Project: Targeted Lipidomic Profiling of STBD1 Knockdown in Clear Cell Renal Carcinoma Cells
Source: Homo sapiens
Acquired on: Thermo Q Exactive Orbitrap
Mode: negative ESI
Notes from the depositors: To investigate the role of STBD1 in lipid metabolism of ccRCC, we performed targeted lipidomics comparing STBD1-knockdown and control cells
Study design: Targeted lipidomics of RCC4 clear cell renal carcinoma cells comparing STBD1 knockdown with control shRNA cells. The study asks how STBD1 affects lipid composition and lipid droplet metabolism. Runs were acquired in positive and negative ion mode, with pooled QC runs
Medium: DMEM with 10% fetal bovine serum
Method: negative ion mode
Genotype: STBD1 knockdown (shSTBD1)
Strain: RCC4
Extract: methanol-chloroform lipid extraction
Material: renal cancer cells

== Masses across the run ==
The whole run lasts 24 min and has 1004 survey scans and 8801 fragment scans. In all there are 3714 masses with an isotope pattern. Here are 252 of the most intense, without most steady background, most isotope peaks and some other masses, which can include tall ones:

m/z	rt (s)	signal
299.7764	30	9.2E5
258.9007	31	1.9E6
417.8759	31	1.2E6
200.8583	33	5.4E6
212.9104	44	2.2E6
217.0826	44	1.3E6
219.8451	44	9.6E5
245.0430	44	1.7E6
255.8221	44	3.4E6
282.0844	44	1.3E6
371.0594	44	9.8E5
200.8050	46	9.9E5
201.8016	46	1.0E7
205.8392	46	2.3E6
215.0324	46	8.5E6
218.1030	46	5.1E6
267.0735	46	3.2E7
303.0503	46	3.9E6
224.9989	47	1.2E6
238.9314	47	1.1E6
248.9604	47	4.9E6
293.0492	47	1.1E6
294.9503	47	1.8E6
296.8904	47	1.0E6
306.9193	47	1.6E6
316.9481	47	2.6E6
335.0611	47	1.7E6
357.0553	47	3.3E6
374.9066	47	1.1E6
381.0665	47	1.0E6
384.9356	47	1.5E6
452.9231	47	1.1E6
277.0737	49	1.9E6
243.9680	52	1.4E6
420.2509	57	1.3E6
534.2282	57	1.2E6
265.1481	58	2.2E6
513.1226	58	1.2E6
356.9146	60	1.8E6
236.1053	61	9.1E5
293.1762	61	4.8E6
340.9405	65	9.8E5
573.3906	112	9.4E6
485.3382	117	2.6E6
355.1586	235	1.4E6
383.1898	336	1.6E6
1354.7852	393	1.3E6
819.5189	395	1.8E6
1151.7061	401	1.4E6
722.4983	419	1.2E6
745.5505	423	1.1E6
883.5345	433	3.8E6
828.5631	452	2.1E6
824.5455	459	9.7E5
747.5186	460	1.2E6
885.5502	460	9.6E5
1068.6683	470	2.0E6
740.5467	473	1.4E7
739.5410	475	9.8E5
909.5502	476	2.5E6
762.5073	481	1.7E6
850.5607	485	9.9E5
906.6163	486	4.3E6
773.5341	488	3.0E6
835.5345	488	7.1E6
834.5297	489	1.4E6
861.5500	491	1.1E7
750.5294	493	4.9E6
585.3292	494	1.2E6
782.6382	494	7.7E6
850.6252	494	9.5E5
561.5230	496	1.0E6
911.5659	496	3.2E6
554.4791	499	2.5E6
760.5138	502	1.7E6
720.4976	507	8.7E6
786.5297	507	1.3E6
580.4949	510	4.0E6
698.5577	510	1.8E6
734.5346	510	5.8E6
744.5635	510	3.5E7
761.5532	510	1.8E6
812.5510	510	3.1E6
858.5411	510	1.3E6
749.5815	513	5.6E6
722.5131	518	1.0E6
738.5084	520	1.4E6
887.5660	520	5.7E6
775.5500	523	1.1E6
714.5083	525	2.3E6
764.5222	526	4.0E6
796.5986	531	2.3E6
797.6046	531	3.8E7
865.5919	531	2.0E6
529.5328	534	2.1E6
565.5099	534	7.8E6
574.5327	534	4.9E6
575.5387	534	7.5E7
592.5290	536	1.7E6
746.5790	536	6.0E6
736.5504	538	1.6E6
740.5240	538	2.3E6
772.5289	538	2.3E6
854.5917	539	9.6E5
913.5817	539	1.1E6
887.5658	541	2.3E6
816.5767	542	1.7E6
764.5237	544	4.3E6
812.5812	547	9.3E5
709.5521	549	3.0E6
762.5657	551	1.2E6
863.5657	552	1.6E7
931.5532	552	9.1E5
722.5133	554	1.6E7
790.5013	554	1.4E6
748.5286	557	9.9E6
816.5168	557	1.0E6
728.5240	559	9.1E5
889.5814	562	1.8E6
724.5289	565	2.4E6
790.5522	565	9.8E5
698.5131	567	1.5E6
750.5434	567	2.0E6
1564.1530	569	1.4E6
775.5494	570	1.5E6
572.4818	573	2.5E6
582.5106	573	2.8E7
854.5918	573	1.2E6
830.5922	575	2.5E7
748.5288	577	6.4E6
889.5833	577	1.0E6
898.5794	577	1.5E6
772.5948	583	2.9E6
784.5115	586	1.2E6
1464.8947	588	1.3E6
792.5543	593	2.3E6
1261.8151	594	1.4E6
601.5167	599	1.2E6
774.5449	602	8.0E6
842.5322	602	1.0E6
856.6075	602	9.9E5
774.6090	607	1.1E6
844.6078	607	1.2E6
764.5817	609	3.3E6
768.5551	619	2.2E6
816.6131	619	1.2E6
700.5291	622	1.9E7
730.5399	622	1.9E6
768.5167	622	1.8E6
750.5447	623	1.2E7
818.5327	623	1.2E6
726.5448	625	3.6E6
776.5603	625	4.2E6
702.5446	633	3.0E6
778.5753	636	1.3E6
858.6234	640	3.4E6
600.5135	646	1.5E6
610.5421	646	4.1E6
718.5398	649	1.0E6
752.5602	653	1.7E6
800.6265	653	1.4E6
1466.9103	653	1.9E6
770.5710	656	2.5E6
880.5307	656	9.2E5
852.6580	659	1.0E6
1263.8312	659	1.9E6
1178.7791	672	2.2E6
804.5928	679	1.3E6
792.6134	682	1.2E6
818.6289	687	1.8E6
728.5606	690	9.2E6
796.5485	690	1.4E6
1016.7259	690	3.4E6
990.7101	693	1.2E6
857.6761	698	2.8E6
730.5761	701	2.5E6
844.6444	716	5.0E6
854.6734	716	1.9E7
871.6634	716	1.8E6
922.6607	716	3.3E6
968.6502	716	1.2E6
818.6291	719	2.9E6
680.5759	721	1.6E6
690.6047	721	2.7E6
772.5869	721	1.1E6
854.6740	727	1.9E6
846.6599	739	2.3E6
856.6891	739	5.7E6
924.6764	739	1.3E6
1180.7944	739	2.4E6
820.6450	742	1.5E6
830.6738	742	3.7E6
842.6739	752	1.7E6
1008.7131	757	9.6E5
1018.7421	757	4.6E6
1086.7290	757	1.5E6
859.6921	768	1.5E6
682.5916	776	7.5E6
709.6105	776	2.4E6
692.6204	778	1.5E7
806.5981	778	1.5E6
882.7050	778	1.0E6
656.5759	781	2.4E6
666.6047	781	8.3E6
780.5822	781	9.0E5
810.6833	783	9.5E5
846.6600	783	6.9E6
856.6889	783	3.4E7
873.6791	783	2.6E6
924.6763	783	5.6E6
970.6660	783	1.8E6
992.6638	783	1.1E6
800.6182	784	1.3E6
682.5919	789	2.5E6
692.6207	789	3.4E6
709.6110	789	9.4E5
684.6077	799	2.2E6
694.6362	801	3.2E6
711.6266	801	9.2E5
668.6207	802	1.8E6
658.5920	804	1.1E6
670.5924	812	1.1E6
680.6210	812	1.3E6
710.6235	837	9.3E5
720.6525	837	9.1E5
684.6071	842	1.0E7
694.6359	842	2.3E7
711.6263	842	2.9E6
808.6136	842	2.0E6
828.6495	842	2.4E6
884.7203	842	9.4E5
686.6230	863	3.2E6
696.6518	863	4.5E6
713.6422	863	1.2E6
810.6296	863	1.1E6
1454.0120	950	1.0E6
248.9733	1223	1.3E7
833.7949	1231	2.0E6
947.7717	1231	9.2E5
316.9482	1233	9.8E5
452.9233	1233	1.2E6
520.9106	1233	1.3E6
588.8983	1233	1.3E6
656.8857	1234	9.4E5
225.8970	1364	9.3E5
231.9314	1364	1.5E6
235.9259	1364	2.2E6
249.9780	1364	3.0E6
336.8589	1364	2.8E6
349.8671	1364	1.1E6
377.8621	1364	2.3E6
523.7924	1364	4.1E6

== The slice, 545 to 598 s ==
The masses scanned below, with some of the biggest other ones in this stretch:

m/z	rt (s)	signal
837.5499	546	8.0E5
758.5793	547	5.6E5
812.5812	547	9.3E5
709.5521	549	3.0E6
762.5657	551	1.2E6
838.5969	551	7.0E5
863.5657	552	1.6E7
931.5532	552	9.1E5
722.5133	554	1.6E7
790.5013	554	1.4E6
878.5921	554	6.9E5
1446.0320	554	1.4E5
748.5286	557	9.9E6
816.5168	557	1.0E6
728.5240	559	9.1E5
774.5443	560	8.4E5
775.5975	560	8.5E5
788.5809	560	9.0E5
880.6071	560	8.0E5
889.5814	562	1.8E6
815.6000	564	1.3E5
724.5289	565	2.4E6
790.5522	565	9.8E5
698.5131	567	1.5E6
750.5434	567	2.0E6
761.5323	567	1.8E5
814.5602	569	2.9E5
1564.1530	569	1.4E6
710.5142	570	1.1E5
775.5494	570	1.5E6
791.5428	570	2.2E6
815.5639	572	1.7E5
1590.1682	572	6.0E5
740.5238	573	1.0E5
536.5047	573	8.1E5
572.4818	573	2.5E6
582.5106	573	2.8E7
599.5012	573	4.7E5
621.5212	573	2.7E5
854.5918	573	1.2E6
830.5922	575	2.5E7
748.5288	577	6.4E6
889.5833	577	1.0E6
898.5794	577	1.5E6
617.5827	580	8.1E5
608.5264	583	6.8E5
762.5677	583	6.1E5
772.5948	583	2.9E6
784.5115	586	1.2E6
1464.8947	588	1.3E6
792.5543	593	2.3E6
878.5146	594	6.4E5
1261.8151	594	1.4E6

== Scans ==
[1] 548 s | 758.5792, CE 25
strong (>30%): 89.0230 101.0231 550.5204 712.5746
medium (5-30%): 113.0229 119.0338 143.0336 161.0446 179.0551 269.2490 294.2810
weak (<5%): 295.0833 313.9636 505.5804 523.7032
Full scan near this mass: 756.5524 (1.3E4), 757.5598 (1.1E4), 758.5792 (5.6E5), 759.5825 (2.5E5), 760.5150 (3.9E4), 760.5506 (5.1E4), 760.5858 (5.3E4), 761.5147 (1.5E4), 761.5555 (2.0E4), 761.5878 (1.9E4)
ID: The ion is C42H80NO10-. Likely class: Sphingolipids.
Annotated peaks: m/z 161.0446 C6H9O5-; m/z 179.0551 C6H11O6-; m/z 269.2490 C17H33O2-; m/z 294.2810 C19H36NO-; m/z 550.5204 C35H68NO3-; m/z 712.5746 C41H78NO8- (loss of CH2O2)

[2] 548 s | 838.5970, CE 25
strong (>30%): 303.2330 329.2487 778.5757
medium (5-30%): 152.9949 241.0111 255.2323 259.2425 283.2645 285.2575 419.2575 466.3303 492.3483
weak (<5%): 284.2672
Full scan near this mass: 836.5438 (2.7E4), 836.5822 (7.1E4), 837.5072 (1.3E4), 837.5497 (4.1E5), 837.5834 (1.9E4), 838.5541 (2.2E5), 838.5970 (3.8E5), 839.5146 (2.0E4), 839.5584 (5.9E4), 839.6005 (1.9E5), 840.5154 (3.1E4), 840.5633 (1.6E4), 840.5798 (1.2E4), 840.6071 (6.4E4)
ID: Ion C47H85NO9P-, likely [M+HCOO]- of C46H84NO7P; structure open. Likely class: Glycerophospholipids.
Annotated peaks: m/z 152.9949 C3H6O5P-; m/z 241.0111 C6H10O8P-; m/z 255.2323 C16H31O2-; m/z 259.2425 C19H31-; m/z 283.2645 C18H35O2-; m/z 303.2330 C20H31O2-; m/z 329.2487 C22H33O2-; m/z 419.2575 C21H40O6P-; m/z 466.3303 C23H49NO6P-; m/z 778.5757 C45H81NO7P- (loss of C2H4O2)

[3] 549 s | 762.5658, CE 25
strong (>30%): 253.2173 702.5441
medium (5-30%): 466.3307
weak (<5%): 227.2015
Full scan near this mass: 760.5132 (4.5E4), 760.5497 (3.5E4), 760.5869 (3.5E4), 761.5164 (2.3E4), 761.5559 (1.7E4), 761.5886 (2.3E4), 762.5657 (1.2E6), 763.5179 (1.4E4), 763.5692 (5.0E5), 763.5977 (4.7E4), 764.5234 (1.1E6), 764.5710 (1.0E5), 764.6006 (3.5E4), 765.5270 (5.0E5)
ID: The ion is C41H81NO9P-. Likely class: Glycerophospholipids.
Annotated peaks: m/z 227.2015 C14H27O2-; m/z 253.2173 C16H29O2-; m/z 466.3307 C23H49NO6P-; m/z 702.5441 C39H77NO7P- (loss of C2H4O2)

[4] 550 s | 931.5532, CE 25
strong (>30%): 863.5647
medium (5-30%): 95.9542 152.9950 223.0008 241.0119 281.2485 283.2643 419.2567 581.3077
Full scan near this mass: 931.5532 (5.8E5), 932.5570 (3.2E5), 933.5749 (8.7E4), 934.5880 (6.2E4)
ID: Lipid PI 36:1 (C45H85O13P, [M-H+HCOONa]-); chains and positions are not fixed. Another ion of the same compound would help confirm this.
Annotated peaks: m/z 281.2485 C18H33O2-; m/z 283.2643 C18H35O2-; m/z 581.3077 C25H51NaO11P-

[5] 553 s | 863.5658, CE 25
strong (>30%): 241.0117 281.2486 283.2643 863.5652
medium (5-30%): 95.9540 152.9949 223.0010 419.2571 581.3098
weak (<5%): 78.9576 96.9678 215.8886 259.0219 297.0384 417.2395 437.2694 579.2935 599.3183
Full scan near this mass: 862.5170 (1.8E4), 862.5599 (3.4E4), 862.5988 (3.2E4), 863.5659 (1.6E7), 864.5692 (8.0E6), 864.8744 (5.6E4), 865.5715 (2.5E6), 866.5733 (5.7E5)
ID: Elutes with scan 4, and together they fit one molecule, C45H85O13P, as [M-H+HCOONa]- there and [M-H]- here. PI 18:0_18:1, C45H85O13P, [M-H]-; phosphatidylinositol by its class-specific fragments. Double-bond positions are not determined.
Annotated peaks: m/z 152.9949 C3H6O5P-; m/z 223.0010 C6H8O7P-; m/z 241.0117 C6H10O8P-; m/z 259.0219 C6H12O9P-; m/z 281.2486 C18H33O2-; m/z 283.2643 C18H35O2-; m/z 297.0384 C9H14O9P-; m/z 419.2571 C21H40O6P-; m/z 437.2694 C28H37O4-; m/z 579.2935 C27H48O11P-; m/z 581.3098 C27H50O11P-; m/z 863.5652 precursor

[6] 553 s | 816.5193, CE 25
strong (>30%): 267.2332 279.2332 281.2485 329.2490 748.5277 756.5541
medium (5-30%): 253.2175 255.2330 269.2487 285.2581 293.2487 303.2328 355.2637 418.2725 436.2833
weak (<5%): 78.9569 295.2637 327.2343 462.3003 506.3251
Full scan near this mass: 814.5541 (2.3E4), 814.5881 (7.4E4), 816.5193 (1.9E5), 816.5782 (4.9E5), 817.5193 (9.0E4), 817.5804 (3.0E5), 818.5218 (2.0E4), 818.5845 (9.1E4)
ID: Tentatively the lipid PE O-38:6 (C43H76NO7P, [M-H+HCOONa]-). Another ion of the same compound would help confirm this. The spectrum may be mixed.
Annotated peaks: m/z 253.2175 C16H29O2-; m/z 255.2330 C16H31O2-; m/z 267.2332 C17H31O2-; m/z 269.2487 C17H33O2-; m/z 279.2332 C18H31O2-; m/z 281.2485 C18H33O2-; m/z 285.2581 C21H33-; m/z 293.2487 C19H33O2-; m/z 295.2637 C19H35O2-; m/z 303.2328 C20H31O2-; m/z 329.2490 C22H33O2-; m/z 355.2637 C24H35O2-; m/z 462.3003 C23H45NO6P-

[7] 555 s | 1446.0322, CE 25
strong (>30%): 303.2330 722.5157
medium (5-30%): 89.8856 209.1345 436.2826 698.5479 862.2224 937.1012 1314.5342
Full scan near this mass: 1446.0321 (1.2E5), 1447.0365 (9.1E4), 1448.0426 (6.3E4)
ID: Tentatively the lipid PE O-36:5 (C41H74NO7P, [2M-H]-). Another ion of the same compound would help confirm this.
Annotated peaks: m/z 303.2330 C20H31O2-; m/z 436.2826 C21H43NO6P-

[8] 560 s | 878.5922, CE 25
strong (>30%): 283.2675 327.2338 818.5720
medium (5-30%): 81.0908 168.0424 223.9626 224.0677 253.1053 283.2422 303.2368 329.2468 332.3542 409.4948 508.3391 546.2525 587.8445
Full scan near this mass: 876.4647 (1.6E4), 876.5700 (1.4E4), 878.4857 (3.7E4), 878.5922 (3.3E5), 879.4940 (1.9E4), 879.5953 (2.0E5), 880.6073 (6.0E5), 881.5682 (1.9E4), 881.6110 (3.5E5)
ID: Tentatively the lipid PC 40:6 (C48H84NO8P, [M+HCOO]-). This scan alone may not settle the call.
Annotated peaks: m/z 168.0424 C4H11NO4P-; m/z 283.2422 C21H31-; m/z 327.2338 C22H31O2-; m/z 508.3391 C29H48O7-•; m/z 818.5720 C47H81NO8P- (loss of C2H4O2)

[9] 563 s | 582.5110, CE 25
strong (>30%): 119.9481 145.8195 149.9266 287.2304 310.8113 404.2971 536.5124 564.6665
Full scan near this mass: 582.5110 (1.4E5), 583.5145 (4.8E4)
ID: Best ion formula, uncertain: C35H68NO5-. Much of the strong signal is not assigned to this ion.

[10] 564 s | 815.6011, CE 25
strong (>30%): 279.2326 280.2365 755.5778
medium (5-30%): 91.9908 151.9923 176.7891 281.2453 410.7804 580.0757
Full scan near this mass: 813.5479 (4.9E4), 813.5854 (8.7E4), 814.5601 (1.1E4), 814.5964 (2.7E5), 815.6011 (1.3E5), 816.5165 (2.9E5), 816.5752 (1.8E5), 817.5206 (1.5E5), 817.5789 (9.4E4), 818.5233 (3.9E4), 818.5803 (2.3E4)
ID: Best ion formula, uncertain: C45H85NO9P-. What was isolated is the M+1 isotope of that ion.

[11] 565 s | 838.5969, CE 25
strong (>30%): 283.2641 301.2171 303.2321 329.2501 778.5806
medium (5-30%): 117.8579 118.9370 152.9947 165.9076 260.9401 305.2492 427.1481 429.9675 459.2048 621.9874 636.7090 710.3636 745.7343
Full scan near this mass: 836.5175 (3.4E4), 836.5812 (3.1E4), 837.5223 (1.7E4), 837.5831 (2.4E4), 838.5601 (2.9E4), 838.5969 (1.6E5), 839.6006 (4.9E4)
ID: The ion is C47H85NO9P-. This scan alone may not settle the call.

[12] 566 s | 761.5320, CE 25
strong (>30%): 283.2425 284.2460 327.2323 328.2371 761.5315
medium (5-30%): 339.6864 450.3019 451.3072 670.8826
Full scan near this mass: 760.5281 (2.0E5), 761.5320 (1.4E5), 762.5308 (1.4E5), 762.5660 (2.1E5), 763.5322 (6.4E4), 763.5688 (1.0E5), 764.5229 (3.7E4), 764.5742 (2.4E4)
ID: The ion is C44H75NO7P-. What was isolated is the M+1 isotope of that ion.

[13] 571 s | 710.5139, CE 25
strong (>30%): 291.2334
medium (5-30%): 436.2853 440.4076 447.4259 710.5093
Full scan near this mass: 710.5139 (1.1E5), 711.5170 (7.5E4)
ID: Best ion formula, uncertain: C40H73NO7P-. Another ion of the same compound would help confirm this.
Annotated peaks: m/z 291.2334 C19H31O2-; m/z 710.5093 precursor

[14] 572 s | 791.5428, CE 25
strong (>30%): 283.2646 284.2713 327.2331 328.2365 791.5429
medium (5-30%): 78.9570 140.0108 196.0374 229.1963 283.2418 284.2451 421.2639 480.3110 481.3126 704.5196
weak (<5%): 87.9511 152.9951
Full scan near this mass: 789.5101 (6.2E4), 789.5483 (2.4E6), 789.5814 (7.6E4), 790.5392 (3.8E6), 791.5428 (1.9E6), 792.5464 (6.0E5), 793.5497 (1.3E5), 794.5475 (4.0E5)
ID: Lipid PE 40:6 (C45H78NO8P, [M-H]-); chains and positions are not fixed. What was isolated is the M+1 isotope of that ion.

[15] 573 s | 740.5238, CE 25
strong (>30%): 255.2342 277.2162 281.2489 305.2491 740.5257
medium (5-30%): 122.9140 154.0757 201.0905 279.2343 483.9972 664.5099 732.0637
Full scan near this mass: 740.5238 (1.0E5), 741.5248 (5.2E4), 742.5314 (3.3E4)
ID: The ion is C41H75NO8P-.

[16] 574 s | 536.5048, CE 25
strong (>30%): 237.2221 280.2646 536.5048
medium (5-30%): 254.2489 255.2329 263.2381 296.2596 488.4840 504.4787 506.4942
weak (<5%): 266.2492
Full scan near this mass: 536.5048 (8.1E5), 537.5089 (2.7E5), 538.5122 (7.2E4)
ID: Comes out with scan 9, and together they fit one molecule, C34H67NO3, as [M+HCOO]- there and [M-H]- here. C34H67NO3, seen as [M-H]-: Cer 34:1;O2. Belongs to ceramide.
Annotated peaks: m/z 237.2221 C16H29O-; m/z 254.2489 C16H32NO-; m/z 255.2329 C16H31O2-; m/z 263.2381 C18H31O-; m/z 280.2646 C18H34NO-; m/z 296.2596 C18H34NO2-; m/z 488.4840 C33H62NO- (loss of CH4O2); m/z 504.4787 C33H62NO2- (loss of CH4O); m/z 506.4942 C33H64NO2- (loss of CH2O); m/z 536.5048 precursor

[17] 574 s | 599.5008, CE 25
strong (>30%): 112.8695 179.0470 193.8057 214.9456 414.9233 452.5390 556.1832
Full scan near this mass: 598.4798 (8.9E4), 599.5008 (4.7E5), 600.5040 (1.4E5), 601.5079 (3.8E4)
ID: Elutes with scan 16, and the two masses fit one molecule, C34H67NO3, as [M-H]- there and [M+NO3]- here. Going by this scan only: Likely inorganic or metal-containing ion.

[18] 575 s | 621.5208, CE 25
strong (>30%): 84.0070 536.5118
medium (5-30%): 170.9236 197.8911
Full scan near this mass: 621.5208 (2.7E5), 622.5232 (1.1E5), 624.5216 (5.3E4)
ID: Likely inorganic or metal-containing ion.

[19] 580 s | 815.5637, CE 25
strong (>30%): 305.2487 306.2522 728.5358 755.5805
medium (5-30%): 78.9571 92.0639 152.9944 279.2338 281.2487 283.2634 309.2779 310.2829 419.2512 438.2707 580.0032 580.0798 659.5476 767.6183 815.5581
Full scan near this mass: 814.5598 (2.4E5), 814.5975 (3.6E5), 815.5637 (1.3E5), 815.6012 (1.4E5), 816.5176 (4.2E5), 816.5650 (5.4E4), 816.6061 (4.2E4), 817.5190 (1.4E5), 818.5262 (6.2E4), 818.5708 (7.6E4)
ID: Best ion formula, uncertain: C44H81NO10P-. What was isolated is the M+1 isotope of that ion. The spectrum may be mixed.

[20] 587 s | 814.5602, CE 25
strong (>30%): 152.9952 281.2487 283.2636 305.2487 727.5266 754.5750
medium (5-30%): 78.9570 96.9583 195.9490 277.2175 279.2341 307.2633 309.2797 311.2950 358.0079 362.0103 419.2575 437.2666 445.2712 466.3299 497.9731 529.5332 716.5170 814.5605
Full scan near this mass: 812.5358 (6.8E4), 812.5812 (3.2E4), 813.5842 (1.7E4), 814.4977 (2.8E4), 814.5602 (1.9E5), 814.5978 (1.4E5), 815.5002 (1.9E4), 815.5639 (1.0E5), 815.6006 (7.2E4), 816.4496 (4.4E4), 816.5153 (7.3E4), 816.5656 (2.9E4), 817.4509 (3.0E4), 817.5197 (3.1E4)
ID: Lipid: PS 38:2 (C44H82NO10P, [M-H]-).
Annotated peaks: m/z 152.9952 C3H6O5P-; m/z 277.2175 C18H29O2-; m/z 281.2487 C18H33O2-; m/z 283.2636 C18H35O2-; m/z 305.2487 C20H33O2-; m/z 307.2633 C20H35O2-; m/z 309.2797 C20H37O2-; m/z 311.2950 C20H39O2-; m/z 419.2575 C21H40O6P-; m/z 437.2666 C21H42O7P-; m/z 445.2712 C23H42O6P-; m/z 466.3299 C23H49NO6P-; m/z 727.5266 C41H76O8P- (loss of C3H5NO2); m/z 814.5605 precursor

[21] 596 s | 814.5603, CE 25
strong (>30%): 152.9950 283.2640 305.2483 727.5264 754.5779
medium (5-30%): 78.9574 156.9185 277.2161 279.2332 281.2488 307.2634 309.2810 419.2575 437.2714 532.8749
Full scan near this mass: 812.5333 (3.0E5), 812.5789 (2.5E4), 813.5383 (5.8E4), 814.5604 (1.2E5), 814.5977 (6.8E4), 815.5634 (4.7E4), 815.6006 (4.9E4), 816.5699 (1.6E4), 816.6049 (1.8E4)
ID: PS 38:2, C44H82NO10P, [M-H]-; phosphatidylserine by its class-specific fragments.
Annotated peaks: m/z 152.9950 C3H6O5P-; m/z 279.2332 C18H31O2-; m/z 281.2488 C18H33O2-; m/z 283.2640 C18H35O2-; m/z 305.2483 C20H33O2-; m/z 307.2634 C20H35O2-; m/z 419.2575 C21H40O6P-; m/z 437.2714 C31H35NO-•; m/z 727.5264 C41H76O8P- (loss of C3H5NO2)

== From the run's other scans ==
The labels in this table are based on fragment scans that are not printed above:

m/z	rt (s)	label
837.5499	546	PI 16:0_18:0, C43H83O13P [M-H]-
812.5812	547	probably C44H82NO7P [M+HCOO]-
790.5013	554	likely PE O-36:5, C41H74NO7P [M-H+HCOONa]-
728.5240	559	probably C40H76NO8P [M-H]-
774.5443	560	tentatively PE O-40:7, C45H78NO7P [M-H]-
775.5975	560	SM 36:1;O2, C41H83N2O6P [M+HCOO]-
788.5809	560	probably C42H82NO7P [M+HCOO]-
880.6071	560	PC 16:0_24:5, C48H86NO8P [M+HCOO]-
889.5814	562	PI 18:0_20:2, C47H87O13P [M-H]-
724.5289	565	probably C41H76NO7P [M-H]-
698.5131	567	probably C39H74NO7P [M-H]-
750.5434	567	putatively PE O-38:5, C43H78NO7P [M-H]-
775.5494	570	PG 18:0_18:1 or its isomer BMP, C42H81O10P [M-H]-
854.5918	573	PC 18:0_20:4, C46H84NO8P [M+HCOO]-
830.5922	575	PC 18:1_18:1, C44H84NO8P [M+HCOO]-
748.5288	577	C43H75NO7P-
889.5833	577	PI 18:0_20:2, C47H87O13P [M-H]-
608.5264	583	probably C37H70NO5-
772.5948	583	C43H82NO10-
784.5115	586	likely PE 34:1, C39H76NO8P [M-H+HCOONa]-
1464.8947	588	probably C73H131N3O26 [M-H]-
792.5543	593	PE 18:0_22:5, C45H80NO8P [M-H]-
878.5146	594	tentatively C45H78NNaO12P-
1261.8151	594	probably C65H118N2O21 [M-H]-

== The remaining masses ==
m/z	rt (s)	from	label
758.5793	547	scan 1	C42H80NO10-
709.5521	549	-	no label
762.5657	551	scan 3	C41H81NO9P-
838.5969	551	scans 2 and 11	probably C46H84NO7P [M+HCOO]-
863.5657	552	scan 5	PI 18:0_18:1, C45H85O13P [M-H]-
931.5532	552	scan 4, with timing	probably [M-H+HCOONa]- of the molecule that gives 863.5657 (PI 18:0_18:1)
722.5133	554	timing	probably [M-H]- of the molecule that gives 790.5013 (likely PE O-36:5)
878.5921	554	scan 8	tentatively PC 40:6, C48H84NO8P [M+HCOO]-
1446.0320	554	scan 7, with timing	probably [2M-H]- of the molecule that gives 790.5013 (likely PE O-36:5)
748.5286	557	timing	probably [M-H]- of the molecule that gives 816.5168 (tentatively PE O-38:6)
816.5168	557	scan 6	tentatively PE O-38:6, C43H76NO7P [M-H+HCOONa]- (the spectrum may be mixed)
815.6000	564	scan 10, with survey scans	probably an isotope peak of 814.5966
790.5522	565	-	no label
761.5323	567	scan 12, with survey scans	probably an isotope peak of 760.5283
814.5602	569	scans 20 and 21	PS 38:2, C44H82NO10P [M-H]-
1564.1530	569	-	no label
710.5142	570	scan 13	tentatively C40H73NO7P-
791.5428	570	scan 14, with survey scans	probably an isotope peak of 788.5450
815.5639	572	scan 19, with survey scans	probably an isotope peak of 814.5602
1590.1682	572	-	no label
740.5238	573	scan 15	probably C41H75NO8P-
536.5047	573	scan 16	putatively Cer 34:1;O2, C34H67NO3 [M-H]-
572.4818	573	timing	probably [M+Cl]- of the molecule that gives 536.5047 (putatively Cer 34:1;O2)
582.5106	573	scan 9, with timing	probably [M+HCOO]- of the molecule that gives 536.5047 (putatively Cer 34:1;O2)
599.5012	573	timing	probably [M+NO3]- of the molecule that gives 536.5047 (putatively Cer 34:1;O2)
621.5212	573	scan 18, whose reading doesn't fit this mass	no label
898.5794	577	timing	probably [M+HCOO+HCOONa]- of the molecule that gives 830.5922 (PC 18:1_18:1)
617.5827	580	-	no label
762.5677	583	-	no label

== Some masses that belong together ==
- At 552 s, 2 masses probably come from one molecule, PI 18:0_18:1 (C45H85O13P): 863.5657 [M-H]- and 931.5532 [M-H+HCOONa]-.
- At 554 s, 3 masses probably come from one molecule, likely PE O-36:5 (C41H74NO7P): 790.5013 [M-H+HCOONa]-, 722.5133 [M-H]- and 1446.0320 [2M-H]-.
- At 557 s, 2 masses probably come from one molecule, tentatively PE O-38:6 (C43H76NO7P): 816.5168 [M-H+HCOONa]- and 748.5286 [M-H]-.
- At 573 s, 4 masses probably come from one molecule, putatively Cer 34:1;O2 (C34H67NO3): 536.5047 [M-H]-, 582.5106 [M+HCOO]-, 572.4818 [M+Cl]- and 599.5012 [M+NO3]-.
- At 575 s, 2 masses probably come from one molecule, PC 18:1_18:1 (C44H84NO8P): 830.5922 [M+HCOO]- and 898.5794 [M+HCOO+HCOONa]-.